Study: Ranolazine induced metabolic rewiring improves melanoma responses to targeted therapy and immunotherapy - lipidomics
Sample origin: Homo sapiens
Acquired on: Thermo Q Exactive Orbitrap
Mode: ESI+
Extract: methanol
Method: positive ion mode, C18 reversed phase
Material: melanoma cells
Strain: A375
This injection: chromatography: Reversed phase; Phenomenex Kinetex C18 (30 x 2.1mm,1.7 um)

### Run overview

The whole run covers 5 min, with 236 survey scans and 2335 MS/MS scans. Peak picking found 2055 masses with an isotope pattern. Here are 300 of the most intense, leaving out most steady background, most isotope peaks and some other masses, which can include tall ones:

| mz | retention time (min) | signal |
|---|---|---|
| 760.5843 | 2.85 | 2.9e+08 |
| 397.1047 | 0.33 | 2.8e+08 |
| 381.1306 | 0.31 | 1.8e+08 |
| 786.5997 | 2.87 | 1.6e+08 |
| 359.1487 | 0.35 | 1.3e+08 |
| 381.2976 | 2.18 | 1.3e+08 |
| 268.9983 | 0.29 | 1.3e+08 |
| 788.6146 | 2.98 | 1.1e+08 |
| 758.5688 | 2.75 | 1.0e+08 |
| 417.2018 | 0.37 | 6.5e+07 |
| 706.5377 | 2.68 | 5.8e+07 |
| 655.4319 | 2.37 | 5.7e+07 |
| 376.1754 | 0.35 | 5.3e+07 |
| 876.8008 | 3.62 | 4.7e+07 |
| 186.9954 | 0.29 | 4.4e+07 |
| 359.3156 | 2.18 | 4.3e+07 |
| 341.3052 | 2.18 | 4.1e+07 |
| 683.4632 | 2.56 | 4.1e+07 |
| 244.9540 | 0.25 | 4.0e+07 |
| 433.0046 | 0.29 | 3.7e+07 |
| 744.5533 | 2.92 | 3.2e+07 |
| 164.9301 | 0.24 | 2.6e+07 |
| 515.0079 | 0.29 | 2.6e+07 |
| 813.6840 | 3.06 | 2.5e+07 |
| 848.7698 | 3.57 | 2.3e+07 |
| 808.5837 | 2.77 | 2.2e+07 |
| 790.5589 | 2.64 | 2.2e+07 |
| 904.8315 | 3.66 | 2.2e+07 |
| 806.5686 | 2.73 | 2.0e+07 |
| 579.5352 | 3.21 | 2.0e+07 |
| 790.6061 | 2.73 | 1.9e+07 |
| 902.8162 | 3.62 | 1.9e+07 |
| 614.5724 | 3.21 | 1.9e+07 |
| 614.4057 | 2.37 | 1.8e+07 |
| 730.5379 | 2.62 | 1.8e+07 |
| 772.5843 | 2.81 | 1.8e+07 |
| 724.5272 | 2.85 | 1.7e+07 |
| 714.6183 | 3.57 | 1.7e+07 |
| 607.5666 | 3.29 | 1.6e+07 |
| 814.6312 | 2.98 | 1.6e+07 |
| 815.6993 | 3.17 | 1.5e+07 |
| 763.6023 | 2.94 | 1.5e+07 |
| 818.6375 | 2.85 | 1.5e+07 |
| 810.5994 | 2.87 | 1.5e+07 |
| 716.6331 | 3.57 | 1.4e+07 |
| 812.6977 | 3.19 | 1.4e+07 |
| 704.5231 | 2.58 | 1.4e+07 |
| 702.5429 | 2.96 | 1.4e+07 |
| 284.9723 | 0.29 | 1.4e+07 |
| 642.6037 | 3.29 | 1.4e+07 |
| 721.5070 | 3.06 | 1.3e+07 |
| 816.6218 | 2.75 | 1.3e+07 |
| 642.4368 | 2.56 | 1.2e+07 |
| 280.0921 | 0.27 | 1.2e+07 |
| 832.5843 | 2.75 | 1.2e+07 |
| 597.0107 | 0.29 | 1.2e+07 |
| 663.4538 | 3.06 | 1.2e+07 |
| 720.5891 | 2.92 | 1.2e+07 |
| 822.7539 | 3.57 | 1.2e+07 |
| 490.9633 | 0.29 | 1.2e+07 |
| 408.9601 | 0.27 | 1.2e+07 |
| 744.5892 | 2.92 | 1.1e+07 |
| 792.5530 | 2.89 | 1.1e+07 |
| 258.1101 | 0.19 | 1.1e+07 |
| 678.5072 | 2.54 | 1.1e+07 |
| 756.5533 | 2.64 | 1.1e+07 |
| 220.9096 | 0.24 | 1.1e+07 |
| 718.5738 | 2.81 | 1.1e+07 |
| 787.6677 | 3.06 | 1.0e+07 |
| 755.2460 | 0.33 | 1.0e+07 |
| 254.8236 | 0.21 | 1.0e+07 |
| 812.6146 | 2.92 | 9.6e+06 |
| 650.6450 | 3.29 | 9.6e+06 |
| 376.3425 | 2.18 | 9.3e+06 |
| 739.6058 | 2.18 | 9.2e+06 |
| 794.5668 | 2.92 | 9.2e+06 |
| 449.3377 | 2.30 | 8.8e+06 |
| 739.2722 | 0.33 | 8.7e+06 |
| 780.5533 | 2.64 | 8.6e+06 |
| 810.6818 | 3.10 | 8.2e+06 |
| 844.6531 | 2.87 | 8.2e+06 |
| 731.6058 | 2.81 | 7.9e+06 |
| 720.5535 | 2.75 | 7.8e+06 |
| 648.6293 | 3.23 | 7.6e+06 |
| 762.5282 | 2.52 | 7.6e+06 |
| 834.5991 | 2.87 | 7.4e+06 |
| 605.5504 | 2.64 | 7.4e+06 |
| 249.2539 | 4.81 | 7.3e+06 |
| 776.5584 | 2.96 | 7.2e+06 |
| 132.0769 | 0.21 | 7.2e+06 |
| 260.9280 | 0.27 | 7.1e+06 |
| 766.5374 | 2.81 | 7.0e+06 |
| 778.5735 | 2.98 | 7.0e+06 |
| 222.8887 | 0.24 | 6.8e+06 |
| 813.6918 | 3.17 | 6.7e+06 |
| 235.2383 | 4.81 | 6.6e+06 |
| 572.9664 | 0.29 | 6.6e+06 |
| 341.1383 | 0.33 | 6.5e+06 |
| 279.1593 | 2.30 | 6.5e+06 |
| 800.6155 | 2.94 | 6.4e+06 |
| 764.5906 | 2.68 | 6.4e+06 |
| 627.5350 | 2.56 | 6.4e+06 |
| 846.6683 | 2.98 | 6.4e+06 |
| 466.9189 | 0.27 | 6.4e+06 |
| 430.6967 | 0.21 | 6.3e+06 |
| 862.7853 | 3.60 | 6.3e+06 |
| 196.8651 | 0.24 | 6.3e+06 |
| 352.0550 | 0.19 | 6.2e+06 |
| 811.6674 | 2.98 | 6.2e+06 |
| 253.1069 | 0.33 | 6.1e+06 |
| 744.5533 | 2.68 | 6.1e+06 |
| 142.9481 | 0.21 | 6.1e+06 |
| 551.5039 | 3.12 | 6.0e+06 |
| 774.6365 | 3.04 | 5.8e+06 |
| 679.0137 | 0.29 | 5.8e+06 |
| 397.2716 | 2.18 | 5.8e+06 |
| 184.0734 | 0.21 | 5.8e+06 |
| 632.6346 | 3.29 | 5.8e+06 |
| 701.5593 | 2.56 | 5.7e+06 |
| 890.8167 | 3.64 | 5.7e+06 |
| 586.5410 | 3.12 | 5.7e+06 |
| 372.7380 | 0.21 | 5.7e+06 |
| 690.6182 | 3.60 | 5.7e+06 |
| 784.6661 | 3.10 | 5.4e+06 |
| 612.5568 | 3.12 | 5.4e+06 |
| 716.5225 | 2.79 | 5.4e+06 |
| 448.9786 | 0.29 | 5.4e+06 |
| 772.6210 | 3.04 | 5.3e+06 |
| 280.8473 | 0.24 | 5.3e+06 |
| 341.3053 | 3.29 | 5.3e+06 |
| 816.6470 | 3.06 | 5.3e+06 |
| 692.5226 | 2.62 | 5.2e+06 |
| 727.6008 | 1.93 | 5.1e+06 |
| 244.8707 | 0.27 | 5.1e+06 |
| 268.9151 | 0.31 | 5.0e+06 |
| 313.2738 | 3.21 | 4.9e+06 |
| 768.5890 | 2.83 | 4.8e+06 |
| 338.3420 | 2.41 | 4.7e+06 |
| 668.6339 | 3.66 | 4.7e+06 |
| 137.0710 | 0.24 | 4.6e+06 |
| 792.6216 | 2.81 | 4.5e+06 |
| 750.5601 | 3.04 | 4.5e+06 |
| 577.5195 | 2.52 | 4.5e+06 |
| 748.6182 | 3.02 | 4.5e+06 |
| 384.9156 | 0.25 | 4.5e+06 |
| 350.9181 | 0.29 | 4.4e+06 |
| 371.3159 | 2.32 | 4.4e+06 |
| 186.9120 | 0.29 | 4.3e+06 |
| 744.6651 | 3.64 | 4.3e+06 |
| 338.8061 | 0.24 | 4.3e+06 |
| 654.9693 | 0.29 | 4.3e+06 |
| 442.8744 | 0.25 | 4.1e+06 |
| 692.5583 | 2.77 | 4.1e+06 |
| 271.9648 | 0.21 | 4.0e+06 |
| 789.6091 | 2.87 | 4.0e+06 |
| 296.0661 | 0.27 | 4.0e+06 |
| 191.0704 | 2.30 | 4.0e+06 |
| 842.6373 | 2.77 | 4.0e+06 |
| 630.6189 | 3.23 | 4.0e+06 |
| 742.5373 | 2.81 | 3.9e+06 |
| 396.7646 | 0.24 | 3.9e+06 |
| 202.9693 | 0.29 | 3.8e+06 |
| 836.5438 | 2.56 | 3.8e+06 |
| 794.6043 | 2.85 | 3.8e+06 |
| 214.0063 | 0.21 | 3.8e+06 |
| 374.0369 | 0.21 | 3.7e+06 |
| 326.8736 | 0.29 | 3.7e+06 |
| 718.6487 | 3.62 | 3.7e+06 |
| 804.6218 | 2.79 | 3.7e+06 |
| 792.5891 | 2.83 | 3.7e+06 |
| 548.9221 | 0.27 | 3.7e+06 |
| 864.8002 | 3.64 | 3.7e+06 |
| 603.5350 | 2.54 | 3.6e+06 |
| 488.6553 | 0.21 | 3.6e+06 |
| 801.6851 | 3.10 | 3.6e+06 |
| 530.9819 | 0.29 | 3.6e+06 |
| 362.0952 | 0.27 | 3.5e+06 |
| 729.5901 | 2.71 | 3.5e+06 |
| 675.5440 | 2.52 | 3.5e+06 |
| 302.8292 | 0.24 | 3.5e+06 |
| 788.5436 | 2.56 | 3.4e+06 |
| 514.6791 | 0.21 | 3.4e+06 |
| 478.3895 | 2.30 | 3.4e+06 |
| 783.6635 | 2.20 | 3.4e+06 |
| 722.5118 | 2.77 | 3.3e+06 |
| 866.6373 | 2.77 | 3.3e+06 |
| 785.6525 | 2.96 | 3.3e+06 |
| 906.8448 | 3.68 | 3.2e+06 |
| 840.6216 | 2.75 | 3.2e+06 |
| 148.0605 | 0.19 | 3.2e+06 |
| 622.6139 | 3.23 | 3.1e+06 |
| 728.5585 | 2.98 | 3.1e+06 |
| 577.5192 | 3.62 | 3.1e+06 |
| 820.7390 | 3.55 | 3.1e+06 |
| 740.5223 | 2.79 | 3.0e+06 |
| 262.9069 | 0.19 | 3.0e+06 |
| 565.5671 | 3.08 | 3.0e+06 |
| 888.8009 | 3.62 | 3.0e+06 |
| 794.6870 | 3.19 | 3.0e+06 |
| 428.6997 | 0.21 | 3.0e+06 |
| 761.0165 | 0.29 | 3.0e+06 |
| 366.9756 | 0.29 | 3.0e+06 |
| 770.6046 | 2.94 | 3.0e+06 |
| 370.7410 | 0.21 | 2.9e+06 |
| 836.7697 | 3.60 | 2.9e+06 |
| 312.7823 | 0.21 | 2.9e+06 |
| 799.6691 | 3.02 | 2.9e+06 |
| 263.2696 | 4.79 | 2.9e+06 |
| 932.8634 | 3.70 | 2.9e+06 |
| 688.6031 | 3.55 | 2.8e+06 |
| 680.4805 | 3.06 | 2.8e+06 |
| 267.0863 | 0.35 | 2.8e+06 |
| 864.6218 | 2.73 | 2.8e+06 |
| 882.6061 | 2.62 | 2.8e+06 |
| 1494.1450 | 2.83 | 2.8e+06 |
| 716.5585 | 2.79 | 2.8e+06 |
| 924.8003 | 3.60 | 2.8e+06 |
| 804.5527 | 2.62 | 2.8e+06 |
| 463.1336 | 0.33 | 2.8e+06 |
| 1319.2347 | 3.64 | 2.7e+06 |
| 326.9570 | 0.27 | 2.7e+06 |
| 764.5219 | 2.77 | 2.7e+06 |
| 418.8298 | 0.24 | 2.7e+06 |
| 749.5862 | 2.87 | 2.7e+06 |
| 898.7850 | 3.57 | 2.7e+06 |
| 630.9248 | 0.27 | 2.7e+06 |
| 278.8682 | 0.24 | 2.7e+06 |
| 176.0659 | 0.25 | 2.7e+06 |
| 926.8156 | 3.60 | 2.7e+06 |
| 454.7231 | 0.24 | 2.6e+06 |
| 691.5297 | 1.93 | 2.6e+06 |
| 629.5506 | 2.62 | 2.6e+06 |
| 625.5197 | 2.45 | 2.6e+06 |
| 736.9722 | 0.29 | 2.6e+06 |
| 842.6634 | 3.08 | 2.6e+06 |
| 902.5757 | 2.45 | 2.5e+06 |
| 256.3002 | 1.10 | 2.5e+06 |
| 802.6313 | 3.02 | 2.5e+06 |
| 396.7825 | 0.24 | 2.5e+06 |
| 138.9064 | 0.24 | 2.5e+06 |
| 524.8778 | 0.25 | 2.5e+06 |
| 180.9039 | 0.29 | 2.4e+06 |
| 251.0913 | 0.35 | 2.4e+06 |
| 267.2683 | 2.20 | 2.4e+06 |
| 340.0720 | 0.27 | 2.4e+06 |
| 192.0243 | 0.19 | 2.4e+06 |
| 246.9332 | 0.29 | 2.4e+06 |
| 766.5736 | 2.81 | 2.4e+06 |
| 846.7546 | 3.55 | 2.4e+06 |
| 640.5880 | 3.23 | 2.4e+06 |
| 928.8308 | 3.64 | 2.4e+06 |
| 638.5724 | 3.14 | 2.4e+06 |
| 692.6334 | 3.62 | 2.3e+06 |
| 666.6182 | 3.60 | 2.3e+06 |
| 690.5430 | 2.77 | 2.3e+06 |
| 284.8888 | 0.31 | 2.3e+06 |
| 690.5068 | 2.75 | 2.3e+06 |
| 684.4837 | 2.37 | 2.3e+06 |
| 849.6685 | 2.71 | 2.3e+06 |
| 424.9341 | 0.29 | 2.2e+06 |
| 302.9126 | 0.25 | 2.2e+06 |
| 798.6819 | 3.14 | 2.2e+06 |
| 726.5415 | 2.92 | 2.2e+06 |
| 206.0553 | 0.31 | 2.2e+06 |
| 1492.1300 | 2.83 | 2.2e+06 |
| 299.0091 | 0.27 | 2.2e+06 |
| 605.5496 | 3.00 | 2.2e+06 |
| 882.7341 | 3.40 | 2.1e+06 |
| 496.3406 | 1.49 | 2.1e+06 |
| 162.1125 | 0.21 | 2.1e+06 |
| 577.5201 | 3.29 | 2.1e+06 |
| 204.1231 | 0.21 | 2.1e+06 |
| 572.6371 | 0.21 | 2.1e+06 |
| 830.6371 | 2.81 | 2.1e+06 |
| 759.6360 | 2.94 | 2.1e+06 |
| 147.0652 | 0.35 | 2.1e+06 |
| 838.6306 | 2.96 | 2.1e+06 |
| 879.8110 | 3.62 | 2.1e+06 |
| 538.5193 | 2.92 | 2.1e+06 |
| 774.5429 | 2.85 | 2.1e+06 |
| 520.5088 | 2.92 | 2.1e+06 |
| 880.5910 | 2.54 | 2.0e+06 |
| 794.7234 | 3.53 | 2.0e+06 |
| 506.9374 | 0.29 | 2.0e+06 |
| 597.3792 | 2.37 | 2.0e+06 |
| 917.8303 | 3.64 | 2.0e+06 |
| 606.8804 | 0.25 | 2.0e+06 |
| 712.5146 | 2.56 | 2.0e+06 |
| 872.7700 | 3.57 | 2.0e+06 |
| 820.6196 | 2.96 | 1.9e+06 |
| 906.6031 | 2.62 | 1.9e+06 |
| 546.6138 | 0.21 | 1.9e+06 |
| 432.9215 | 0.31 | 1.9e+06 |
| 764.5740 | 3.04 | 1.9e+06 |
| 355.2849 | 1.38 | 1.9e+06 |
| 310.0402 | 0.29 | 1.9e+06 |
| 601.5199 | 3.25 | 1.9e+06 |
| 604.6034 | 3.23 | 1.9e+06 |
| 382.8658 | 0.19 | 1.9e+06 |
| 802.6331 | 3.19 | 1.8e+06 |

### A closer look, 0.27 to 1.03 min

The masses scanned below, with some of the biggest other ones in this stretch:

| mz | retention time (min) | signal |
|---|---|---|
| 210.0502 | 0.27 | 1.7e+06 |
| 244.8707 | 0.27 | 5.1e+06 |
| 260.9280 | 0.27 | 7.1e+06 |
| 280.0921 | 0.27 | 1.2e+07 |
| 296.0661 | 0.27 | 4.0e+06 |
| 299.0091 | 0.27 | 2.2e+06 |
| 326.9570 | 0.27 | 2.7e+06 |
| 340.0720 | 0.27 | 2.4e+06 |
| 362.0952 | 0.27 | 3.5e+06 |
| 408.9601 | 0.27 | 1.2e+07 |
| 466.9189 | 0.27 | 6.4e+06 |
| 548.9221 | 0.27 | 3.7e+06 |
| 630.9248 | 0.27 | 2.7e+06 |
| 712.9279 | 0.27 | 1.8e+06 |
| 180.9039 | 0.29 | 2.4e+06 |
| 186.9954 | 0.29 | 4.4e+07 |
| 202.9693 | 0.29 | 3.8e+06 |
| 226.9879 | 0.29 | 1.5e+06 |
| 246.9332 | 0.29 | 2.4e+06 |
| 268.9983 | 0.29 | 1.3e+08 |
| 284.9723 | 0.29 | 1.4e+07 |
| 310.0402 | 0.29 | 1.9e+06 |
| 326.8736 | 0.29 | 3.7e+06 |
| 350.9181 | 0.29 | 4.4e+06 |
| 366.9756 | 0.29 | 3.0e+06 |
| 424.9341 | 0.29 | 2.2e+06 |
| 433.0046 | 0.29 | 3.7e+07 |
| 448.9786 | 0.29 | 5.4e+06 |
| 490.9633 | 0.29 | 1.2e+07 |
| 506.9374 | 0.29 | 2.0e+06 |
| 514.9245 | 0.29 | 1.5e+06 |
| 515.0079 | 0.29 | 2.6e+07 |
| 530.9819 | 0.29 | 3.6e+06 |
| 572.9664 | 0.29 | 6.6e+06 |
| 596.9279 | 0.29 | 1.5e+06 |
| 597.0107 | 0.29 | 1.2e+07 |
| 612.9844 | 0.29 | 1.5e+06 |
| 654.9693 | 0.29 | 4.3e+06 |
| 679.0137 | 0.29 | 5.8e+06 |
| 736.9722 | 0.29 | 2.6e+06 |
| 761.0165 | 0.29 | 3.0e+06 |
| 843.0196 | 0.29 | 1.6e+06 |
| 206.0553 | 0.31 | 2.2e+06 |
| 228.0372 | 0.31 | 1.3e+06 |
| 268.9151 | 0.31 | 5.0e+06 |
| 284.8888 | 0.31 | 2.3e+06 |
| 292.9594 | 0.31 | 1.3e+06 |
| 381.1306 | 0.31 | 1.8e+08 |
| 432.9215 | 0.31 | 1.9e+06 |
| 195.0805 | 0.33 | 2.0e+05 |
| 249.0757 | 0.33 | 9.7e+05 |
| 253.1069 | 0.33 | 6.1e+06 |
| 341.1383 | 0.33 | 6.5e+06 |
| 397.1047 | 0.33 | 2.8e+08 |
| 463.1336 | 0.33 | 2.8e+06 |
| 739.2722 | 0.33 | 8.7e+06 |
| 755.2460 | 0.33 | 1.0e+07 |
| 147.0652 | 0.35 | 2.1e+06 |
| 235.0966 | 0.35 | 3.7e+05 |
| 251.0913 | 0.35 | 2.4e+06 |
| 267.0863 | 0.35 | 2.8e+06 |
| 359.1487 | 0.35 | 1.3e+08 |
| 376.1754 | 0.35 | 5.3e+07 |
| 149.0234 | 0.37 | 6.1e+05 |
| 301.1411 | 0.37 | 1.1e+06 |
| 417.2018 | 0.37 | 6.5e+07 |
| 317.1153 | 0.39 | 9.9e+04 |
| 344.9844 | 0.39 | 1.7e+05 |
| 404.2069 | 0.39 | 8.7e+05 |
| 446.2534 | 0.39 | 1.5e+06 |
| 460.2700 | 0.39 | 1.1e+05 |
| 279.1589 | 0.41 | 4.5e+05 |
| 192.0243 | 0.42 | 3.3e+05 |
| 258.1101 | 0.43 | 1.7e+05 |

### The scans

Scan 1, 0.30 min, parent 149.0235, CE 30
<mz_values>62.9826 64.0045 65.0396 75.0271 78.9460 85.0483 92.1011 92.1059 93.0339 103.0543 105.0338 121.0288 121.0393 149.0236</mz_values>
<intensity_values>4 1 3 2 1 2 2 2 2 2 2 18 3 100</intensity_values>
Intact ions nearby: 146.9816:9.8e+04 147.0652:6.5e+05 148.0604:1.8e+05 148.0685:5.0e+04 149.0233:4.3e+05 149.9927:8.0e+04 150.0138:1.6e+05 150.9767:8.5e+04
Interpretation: Ion formula C8H5O3+; adduct and structure open. Estimated probability 0.99.
Peak assignments: 149.0236 C8H5O3+ (precursor); 121.0288 C7H5O2+; 105.0338 C7H5O+; 93.0339 C6H5O+; 65.0396 C5H5+

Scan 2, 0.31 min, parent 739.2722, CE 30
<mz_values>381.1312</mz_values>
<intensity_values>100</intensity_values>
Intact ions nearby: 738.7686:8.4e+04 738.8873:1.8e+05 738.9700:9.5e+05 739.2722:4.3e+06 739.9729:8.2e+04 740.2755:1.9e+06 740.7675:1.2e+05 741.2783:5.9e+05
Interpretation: Ion formula probably C40H44NaO12+.

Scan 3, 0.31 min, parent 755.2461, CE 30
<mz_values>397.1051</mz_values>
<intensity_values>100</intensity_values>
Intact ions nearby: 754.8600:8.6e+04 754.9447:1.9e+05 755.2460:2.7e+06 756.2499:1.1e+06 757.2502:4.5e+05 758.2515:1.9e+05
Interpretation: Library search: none. Candidate ion formulas, none certain: C28H43N4O20+, score 0.13.

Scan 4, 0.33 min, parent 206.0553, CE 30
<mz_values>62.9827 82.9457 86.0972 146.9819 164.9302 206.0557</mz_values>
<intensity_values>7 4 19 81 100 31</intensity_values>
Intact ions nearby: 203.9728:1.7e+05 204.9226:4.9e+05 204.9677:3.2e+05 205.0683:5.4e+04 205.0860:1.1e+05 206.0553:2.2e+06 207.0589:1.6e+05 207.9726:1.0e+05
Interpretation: Ion formula C5H14NNaO4P+; adduct and structure open. Estimated probability 0.92.
Peak assignments: 206.0557 C5H14NNaO4P+ (precursor); 146.9819 C2H5NaO4P+; 86.0972 C5H12N+

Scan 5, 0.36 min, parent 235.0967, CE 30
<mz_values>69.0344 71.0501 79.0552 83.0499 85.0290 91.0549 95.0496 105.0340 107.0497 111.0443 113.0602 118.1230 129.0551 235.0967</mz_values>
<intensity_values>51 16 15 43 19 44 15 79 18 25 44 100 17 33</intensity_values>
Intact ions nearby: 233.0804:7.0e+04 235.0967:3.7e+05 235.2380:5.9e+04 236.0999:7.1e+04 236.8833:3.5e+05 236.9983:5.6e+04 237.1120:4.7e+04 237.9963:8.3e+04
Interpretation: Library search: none. No confident formula. Low-mass fragments fit 129.0551 C6H9O3+, 118.1230 C6H16NO+, 113.0602 C6H9O2+, 107.0497 C7H7O+, 95.0496 C6H7O+, 91.0549 C7H7+, 85.0290 C4H5O2+, 83.0499 C5H7O+, 79.0552 C6H7+, 71.0501 C4H7O+, 69.0344 C4H5O+. Often a marker: 91.0549 (benzyl or tropylium); isomers are possible.

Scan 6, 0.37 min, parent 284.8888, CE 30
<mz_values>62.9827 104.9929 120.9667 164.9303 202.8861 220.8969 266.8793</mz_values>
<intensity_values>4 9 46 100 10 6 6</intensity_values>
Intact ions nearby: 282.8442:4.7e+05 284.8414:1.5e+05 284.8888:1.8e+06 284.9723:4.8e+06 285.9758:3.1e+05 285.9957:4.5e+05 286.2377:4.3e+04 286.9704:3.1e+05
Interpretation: Likely inorganic or metal-containing ion. Estimated probability 0.80. The spectrum may be mixed.

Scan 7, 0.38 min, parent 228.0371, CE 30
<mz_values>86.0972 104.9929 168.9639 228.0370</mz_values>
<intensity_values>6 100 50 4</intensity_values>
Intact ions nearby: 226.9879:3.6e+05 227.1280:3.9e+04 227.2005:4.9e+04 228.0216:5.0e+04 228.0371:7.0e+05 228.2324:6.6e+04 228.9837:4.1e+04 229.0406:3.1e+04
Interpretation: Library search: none. No confident formula. Neutral losses: C3H9N to 168.9639.

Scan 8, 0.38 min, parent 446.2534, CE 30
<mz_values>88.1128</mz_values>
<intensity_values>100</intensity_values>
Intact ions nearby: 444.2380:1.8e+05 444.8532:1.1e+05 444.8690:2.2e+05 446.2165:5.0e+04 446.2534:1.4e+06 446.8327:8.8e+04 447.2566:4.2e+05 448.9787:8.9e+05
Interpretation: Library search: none. Candidate ion formulas, none certain: C25H36NO6+, score 0.67. Low-mass fragments fit 88.1128 C5H14N+.

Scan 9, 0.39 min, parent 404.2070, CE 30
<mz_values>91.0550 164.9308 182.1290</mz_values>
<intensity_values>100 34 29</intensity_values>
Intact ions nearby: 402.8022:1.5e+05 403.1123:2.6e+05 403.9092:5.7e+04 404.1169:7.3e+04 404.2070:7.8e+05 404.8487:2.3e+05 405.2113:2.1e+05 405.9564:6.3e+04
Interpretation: Ion formula probably C22H30NO6+. This scan alone may not settle the call. Estimated probability 0.72.
Peak assignments: 91.0550 C7H7+

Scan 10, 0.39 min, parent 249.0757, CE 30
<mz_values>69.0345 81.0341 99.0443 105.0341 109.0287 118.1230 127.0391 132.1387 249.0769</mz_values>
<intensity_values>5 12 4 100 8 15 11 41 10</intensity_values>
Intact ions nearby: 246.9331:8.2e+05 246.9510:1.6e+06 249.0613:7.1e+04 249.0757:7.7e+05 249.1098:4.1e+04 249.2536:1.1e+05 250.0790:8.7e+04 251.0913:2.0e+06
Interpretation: Ion formula probably C13H13O5+. Estimated probability 0.78.
Peak assignments: 249.0769 C13H13O5+ (precursor); 127.0391 C6H7O3+; 109.0287 C6H5O2+; 105.0341 C7H5O+; 99.0443 C5H7O2+; 81.0341 C5H5O+; 69.0345 C4H5O+

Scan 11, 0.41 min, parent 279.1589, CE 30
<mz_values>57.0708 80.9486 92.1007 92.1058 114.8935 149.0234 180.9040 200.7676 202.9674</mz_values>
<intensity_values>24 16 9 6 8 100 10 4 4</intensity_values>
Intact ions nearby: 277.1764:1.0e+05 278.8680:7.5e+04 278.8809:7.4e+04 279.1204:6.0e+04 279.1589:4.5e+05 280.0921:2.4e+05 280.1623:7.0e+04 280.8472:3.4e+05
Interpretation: Tentatively Dibutyl phthalate, CCCCOC(=O)c1ccccc1C(=O)OCCCC or a related isomer (C16H22O4, [M+H]+). Estimated probability 0.63. Likely class: Benzene and substituted derivatives. This scan alone may not settle the call.
Peak assignments: 149.0234 C8H5O3+; 57.0708 C4H9+

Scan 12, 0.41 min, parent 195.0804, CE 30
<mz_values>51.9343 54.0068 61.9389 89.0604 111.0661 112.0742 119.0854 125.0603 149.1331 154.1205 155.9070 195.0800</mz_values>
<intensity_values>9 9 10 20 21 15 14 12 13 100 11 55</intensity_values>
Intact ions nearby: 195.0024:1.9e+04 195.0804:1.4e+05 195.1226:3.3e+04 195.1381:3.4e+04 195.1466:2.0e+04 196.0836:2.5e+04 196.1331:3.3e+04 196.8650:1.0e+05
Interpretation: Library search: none. No confident formula. Low-mass fragments fit 89.0604 C4H9O2+. Often a marker: 89.0604 (polyethylene glycol unit); isomers are possible.

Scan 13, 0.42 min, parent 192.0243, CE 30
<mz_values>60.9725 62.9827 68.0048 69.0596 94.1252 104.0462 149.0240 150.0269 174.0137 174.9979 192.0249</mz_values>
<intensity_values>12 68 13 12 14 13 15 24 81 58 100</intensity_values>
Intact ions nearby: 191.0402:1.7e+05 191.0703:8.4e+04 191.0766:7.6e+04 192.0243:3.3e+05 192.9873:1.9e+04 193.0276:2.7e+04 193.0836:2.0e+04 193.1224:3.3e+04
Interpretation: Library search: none. No confident formula. Neutral losses: NH3 to 174.9979, H2O to 174.0137, C5H7NO3 to 62.9827.

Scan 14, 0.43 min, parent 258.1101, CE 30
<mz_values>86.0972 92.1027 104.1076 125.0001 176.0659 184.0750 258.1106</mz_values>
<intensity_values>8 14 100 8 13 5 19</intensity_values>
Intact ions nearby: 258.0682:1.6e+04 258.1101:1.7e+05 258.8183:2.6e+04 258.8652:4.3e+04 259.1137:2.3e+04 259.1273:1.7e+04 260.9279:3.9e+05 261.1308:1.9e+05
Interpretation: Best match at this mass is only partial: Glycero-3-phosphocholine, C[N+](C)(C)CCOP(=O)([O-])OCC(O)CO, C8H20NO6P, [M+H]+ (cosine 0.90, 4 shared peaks). Candidate ion formulas, none certain: C8H21NO6P+, score 0.67. If C8H21NO6P+: fragment formulas: 184.0750 C5H15NO4P+, 125.0001 C2H6O4P+, 104.1076 C5H14NO+, 86.0972 C5H12N+.

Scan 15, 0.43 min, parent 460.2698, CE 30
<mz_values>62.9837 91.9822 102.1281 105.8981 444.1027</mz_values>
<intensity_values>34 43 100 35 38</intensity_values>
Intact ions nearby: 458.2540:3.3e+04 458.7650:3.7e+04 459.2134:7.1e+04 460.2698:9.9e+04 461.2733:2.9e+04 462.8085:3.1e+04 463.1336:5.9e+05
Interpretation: Ion formula probably C26H38NO6+. Some main peaks are unassigned, so the spectrum may be mixed.

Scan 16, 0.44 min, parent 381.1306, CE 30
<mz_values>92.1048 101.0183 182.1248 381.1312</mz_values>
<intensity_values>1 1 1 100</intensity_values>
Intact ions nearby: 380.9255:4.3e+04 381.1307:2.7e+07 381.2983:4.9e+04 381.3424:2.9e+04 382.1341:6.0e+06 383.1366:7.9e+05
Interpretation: Ion formula probably C20H22NaO6+. This ion alone may not settle the call.

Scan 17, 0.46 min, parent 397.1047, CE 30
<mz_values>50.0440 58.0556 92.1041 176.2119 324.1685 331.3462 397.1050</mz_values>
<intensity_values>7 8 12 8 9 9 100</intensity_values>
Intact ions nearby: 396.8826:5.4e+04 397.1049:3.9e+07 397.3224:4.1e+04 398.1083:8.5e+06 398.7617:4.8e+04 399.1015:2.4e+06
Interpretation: Elutes with scan 16, and the two masses fit one molecule, C20H22O6, as [M+Na]+ there and [M+K]+ here. So this ion is probably C20H22KO6+.

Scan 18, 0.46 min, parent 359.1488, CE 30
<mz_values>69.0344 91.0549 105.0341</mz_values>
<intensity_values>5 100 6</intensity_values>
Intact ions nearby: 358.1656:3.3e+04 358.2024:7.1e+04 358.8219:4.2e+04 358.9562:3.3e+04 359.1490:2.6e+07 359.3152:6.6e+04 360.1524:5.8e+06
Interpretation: Ion C20H23O6+, likely [M+H]+ of C20H22O6; structure open. Estimated probability 0.87.
Peak assignments: 105.0341 C7H5O+; 91.0549 C7H7+; 69.0344 C4H5O+

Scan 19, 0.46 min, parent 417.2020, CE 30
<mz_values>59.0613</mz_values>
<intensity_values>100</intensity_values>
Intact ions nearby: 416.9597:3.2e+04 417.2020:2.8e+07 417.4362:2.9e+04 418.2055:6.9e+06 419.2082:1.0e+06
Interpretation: Ion formula probably C22H29N2O6+. This ion alone may not settle the call. Estimated probability 0.89.
Peak assignments: 59.0613 C2H7N2+

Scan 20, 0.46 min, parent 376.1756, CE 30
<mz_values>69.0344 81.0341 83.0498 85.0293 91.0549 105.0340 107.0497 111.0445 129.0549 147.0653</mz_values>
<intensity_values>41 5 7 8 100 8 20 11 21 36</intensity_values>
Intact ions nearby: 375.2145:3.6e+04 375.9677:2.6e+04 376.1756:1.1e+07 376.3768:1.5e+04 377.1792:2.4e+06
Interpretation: Appears at about the same time as scan 18, and together they fit one molecule, C20H22O6, as [M+H]+ there and [M+NH4]+ here. The ion is then C20H26NO6+.
Chance of each structure for C20H22O6 [M+NH4]+: OCC(O)C1OC(c2ccccc2)OC2COC(c3ccccc3)OC21, p=0.15; OCC1OC(c2ccccc2)OC2C(CO)OC(c3ccccc3)OC12, p=0.09; OCC1OC(c2ccccc2)OCC(O)C2OC(c3ccccc3)OC12, p=0.06; OC1COC(c2ccccc2)OCC2OC(c3ccccc3)OC2C1O, p=0.05; OC1COC(c2ccccc2)OC(C2COC(c3ccccc3)O2)C1O, p=0.05; none of these, p=0.60
Peak assignments: 147.0653 C6H11O4+; 129.0549 C6H9O3+; 111.0445 C6H7O2+; 107.0497 C7H7O+; 105.0340 C7H5O+; 91.0549 C7H7+; 85.0293 C4H5O2+; 83.0498 C5H7O+; 81.0341 C5H5O+; 69.0344 C4H5O+

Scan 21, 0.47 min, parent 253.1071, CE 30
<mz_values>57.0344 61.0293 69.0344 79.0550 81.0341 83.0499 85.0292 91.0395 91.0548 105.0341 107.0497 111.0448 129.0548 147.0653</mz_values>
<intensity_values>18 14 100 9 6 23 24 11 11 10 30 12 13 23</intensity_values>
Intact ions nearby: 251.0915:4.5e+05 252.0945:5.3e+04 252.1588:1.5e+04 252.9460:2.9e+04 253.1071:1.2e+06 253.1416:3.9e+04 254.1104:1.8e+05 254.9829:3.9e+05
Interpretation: Ion C13H17O5+, likely [M+H]+ of C13H16O5; structure open. Estimated probability 0.86.
Chance of each structure for C13H16O5 [M+H]+: OC1COC2COC(c3ccccc3)OC2C1O, p=0.34; OCC(O)C1OC(c2ccccc2)OC2COC21, p=0.05; none of these, p=0.61
Peak assignments: 147.0653 C6H11O4+; 129.0548 C6H9O3+; 111.0448 C6H7O2+; 107.0497 C7H7O+; 105.0341 C7H5O+; 91.0548 C7H7+; 91.0395 C3H7O3+; 85.0292 C4H5O2+; 83.0499 C5H7O+; 81.0341 C5H5O+; 79.0550 C6H7+; 69.0344 C4H5O+; 61.0293 C2H5O2+; 57.0344 C3H5O+

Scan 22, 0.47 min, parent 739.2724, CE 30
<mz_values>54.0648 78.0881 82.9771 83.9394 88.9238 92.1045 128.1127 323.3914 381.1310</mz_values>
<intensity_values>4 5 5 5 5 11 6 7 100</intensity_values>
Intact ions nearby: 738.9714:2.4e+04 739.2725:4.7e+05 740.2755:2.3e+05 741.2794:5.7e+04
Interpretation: Appears at about the same time as scan 18, and together they fit one molecule, C20H22O6, as [M+H]+ there and [2M+Na]+ here. The ion is then C40H44NaO12+.
Peak assignments: 381.1310 C29H17O+

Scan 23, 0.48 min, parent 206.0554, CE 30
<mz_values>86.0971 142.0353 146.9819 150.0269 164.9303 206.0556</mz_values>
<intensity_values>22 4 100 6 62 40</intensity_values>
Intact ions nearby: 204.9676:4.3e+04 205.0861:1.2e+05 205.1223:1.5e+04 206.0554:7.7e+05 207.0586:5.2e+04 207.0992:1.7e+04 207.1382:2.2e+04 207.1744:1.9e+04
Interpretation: [M+Na]+ of C5H14NO4P; best candidate, uncertain: Phosphocholine, C[N+](C)(C)CCOP(=O)([O-])O. Estimated probability 0.67.
Chance of each structure for C5H14NO4P [M+Na]+: Phosphocholine, C[N+](C)(C)CCOP(=O)([O-])O, p=0.67; none of these, p=0.33
Peak assignments: 206.0556 C5H14NNaO4P+ (precursor); 146.9819 C2H5NaO4P+; 86.0971 C5H12N+

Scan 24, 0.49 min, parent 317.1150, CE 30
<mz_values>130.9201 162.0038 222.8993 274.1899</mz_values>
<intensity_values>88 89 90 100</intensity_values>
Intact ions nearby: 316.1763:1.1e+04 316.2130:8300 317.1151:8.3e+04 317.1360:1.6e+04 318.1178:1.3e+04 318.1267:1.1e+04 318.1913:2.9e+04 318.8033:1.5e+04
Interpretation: Ion formula C16H22KO4+; adduct and structure open. This ion alone may not settle the call. Some main peaks are unassigned, so the spectrum may be mixed.

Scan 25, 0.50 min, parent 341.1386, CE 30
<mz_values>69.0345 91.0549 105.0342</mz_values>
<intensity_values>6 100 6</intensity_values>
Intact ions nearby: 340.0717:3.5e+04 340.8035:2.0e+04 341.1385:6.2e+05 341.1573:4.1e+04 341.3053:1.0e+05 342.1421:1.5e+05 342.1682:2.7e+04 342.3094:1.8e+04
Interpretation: Ion formula C20H21O5+; adduct and structure open. Estimated probability 1.00.
Peak assignments: 105.0342 C7H5O+; 91.0549 C7H7+; 69.0345 C4H5O+

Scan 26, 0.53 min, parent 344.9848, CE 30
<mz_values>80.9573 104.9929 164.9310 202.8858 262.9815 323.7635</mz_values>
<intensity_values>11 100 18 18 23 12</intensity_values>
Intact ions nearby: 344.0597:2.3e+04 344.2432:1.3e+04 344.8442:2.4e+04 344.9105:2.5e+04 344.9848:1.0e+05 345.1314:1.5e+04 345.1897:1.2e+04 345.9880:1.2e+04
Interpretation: Likely inorganic or metal-containing ion. This scan alone may not settle the call. Estimated probability 0.78. The spectrum may be mixed.

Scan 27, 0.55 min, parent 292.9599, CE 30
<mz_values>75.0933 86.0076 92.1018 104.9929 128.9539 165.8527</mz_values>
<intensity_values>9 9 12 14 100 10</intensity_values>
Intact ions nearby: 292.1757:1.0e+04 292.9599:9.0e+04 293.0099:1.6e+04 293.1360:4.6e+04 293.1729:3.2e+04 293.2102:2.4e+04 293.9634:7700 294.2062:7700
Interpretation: Likely inorganic or metal-containing ion. Estimated probability 0.80. The spectrum may be mixed.

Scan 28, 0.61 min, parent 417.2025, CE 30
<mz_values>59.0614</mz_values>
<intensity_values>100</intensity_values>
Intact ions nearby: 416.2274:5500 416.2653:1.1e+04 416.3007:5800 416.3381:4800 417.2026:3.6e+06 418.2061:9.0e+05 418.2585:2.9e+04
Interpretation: Ion formula probably C22H29N2O6+. This ion alone may not settle the call. Estimated probability 0.80.
Peak assignments: 59.0614 C2H7N2+

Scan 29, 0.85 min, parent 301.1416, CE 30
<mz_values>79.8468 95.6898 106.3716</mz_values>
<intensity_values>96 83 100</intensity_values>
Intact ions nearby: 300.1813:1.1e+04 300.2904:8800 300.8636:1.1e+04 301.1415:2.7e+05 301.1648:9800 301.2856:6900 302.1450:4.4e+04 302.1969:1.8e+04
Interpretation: Ion formula C16H22NaO4+; adduct and structure open. This ion alone may not settle the call. Some main peaks are unassigned, so the spectrum may be mixed.

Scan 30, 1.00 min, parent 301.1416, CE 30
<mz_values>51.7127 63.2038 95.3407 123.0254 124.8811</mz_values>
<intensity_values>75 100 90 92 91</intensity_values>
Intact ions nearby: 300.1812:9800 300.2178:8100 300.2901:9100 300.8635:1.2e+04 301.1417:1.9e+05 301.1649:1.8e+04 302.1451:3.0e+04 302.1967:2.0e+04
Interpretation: Ion formula C16H22NaO4+; adduct and structure open. This ion alone may not settle the call. Some main peaks are unassigned, so the spectrum may be mixed.

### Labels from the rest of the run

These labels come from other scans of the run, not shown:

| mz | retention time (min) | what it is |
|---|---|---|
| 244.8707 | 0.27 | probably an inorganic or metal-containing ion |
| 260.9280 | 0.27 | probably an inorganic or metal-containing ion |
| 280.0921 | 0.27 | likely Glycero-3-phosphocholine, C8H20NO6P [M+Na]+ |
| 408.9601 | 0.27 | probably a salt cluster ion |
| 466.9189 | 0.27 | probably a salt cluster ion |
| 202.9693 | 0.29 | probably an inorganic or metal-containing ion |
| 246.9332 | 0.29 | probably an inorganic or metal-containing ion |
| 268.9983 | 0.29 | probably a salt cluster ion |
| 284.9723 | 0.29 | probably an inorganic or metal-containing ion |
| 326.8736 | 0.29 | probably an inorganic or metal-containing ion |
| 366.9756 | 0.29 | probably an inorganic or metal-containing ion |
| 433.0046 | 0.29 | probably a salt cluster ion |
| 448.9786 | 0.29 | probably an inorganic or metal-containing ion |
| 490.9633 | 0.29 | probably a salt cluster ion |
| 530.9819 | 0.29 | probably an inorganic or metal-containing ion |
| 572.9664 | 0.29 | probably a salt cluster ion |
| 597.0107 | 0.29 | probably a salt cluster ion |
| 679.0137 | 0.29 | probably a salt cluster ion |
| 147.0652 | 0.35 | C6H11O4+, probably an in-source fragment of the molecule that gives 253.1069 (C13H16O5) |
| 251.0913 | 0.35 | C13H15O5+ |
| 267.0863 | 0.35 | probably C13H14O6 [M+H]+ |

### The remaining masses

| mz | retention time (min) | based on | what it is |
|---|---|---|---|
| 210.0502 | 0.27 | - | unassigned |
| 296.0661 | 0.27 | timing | probably [M+K]+ of the molecule that gives 280.0921 (likely Glycero-3-phosphocholine) |
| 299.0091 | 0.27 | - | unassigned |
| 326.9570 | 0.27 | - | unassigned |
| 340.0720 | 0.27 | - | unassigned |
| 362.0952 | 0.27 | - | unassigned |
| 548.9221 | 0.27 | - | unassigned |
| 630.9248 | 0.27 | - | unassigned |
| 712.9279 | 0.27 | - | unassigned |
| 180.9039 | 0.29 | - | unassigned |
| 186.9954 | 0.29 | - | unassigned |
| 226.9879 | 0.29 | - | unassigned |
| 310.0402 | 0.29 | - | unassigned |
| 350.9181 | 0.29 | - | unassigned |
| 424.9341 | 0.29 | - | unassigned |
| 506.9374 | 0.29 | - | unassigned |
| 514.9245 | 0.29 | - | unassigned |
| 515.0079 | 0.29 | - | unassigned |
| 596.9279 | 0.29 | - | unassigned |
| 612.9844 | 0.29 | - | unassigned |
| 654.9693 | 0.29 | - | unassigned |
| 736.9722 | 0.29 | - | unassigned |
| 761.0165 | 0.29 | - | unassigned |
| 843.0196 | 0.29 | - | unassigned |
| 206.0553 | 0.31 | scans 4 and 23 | tentatively Phosphocholine, C5H14NO4P [M+Na]+ |
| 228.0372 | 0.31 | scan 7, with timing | probably [M+2Na-H]+ of the molecule that gives 206.0553 (tentatively Phosphocholine) |
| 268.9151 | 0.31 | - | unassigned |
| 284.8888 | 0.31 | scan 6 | probably an inorganic or metal-containing ion |
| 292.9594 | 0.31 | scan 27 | probably an inorganic or metal-containing ion |
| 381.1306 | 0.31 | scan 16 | tentatively C20H22NaO6+ |
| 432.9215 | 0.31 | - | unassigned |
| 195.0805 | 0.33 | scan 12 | unassigned |
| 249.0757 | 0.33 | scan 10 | tentatively C13H13O5+ |
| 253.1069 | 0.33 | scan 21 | probably C13H16O5 [M+H]+ |
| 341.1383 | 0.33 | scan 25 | C20H21O5+ |
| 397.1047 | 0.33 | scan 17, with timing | probably [M+K]+ of the molecule that gives 359.1487 (C20H22O6) |
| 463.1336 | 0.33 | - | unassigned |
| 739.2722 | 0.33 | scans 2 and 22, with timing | probably [2M+Na]+ of the molecule that gives 359.1487 (C20H22O6) |
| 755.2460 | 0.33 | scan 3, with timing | probably [2M+K]+ of the molecule that gives 359.1487 (C20H22O6) |
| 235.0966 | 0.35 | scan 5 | unassigned |
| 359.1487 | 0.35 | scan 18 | probably C20H22O6 [M+H]+ |
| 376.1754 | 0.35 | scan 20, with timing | probably [M+NH4]+ of the molecule that gives 359.1487 (C20H22O6) |
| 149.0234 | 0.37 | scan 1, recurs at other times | C8H5O3+ (perhaps background, or a peak's tail) |
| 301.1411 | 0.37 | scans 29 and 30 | probably C16H22NaO4+ (the spectrum may be mixed) |
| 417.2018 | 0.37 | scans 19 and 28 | tentatively C22H29N2O6+ |
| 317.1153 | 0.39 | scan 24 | probably C16H22KO4+ (the spectrum may be mixed) |
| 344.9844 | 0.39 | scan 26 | probably an inorganic or metal-containing ion |
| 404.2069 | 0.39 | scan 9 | tentatively C22H30NO6+ |
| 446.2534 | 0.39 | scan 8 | unassigned |
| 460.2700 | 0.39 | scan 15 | tentatively C26H38NO6+ (the spectrum may be mixed) |
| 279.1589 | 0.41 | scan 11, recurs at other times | tentatively Dibutyl phthalate or an isomer, C16H22O4 [M+H]+, usually a lab contaminant (perhaps background, or a peak's tail) |
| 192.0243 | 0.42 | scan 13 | unassigned |
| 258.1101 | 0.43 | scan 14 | unassigned |

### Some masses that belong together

- At 0.27 min, 2 masses probably come from one molecule, likely Glycero-3-phosphocholine (C8H20NO6P): 280.0921 [M+Na]+ and 296.0661 [M+K]+.
- At 0.31 min, 2 masses probably come from one molecule, tentatively Phosphocholine (C5H14NO4P): 206.0553 [M+Na]+ and 228.0372 [M+2Na-H]+.
- At 0.33 min, 2 masses probably come from one molecule, C13H16O5: 253.1069 [M+H]+ and 147.0652 fragment.
- At 0.35 min, 5 masses probably come from one molecule, C20H22O6: 359.1487 [M+H]+, 376.1754 [M+NH4]+, 397.1047 [M+K]+, 739.2722 [2M+Na]+ and 755.2460 [2M+K]+.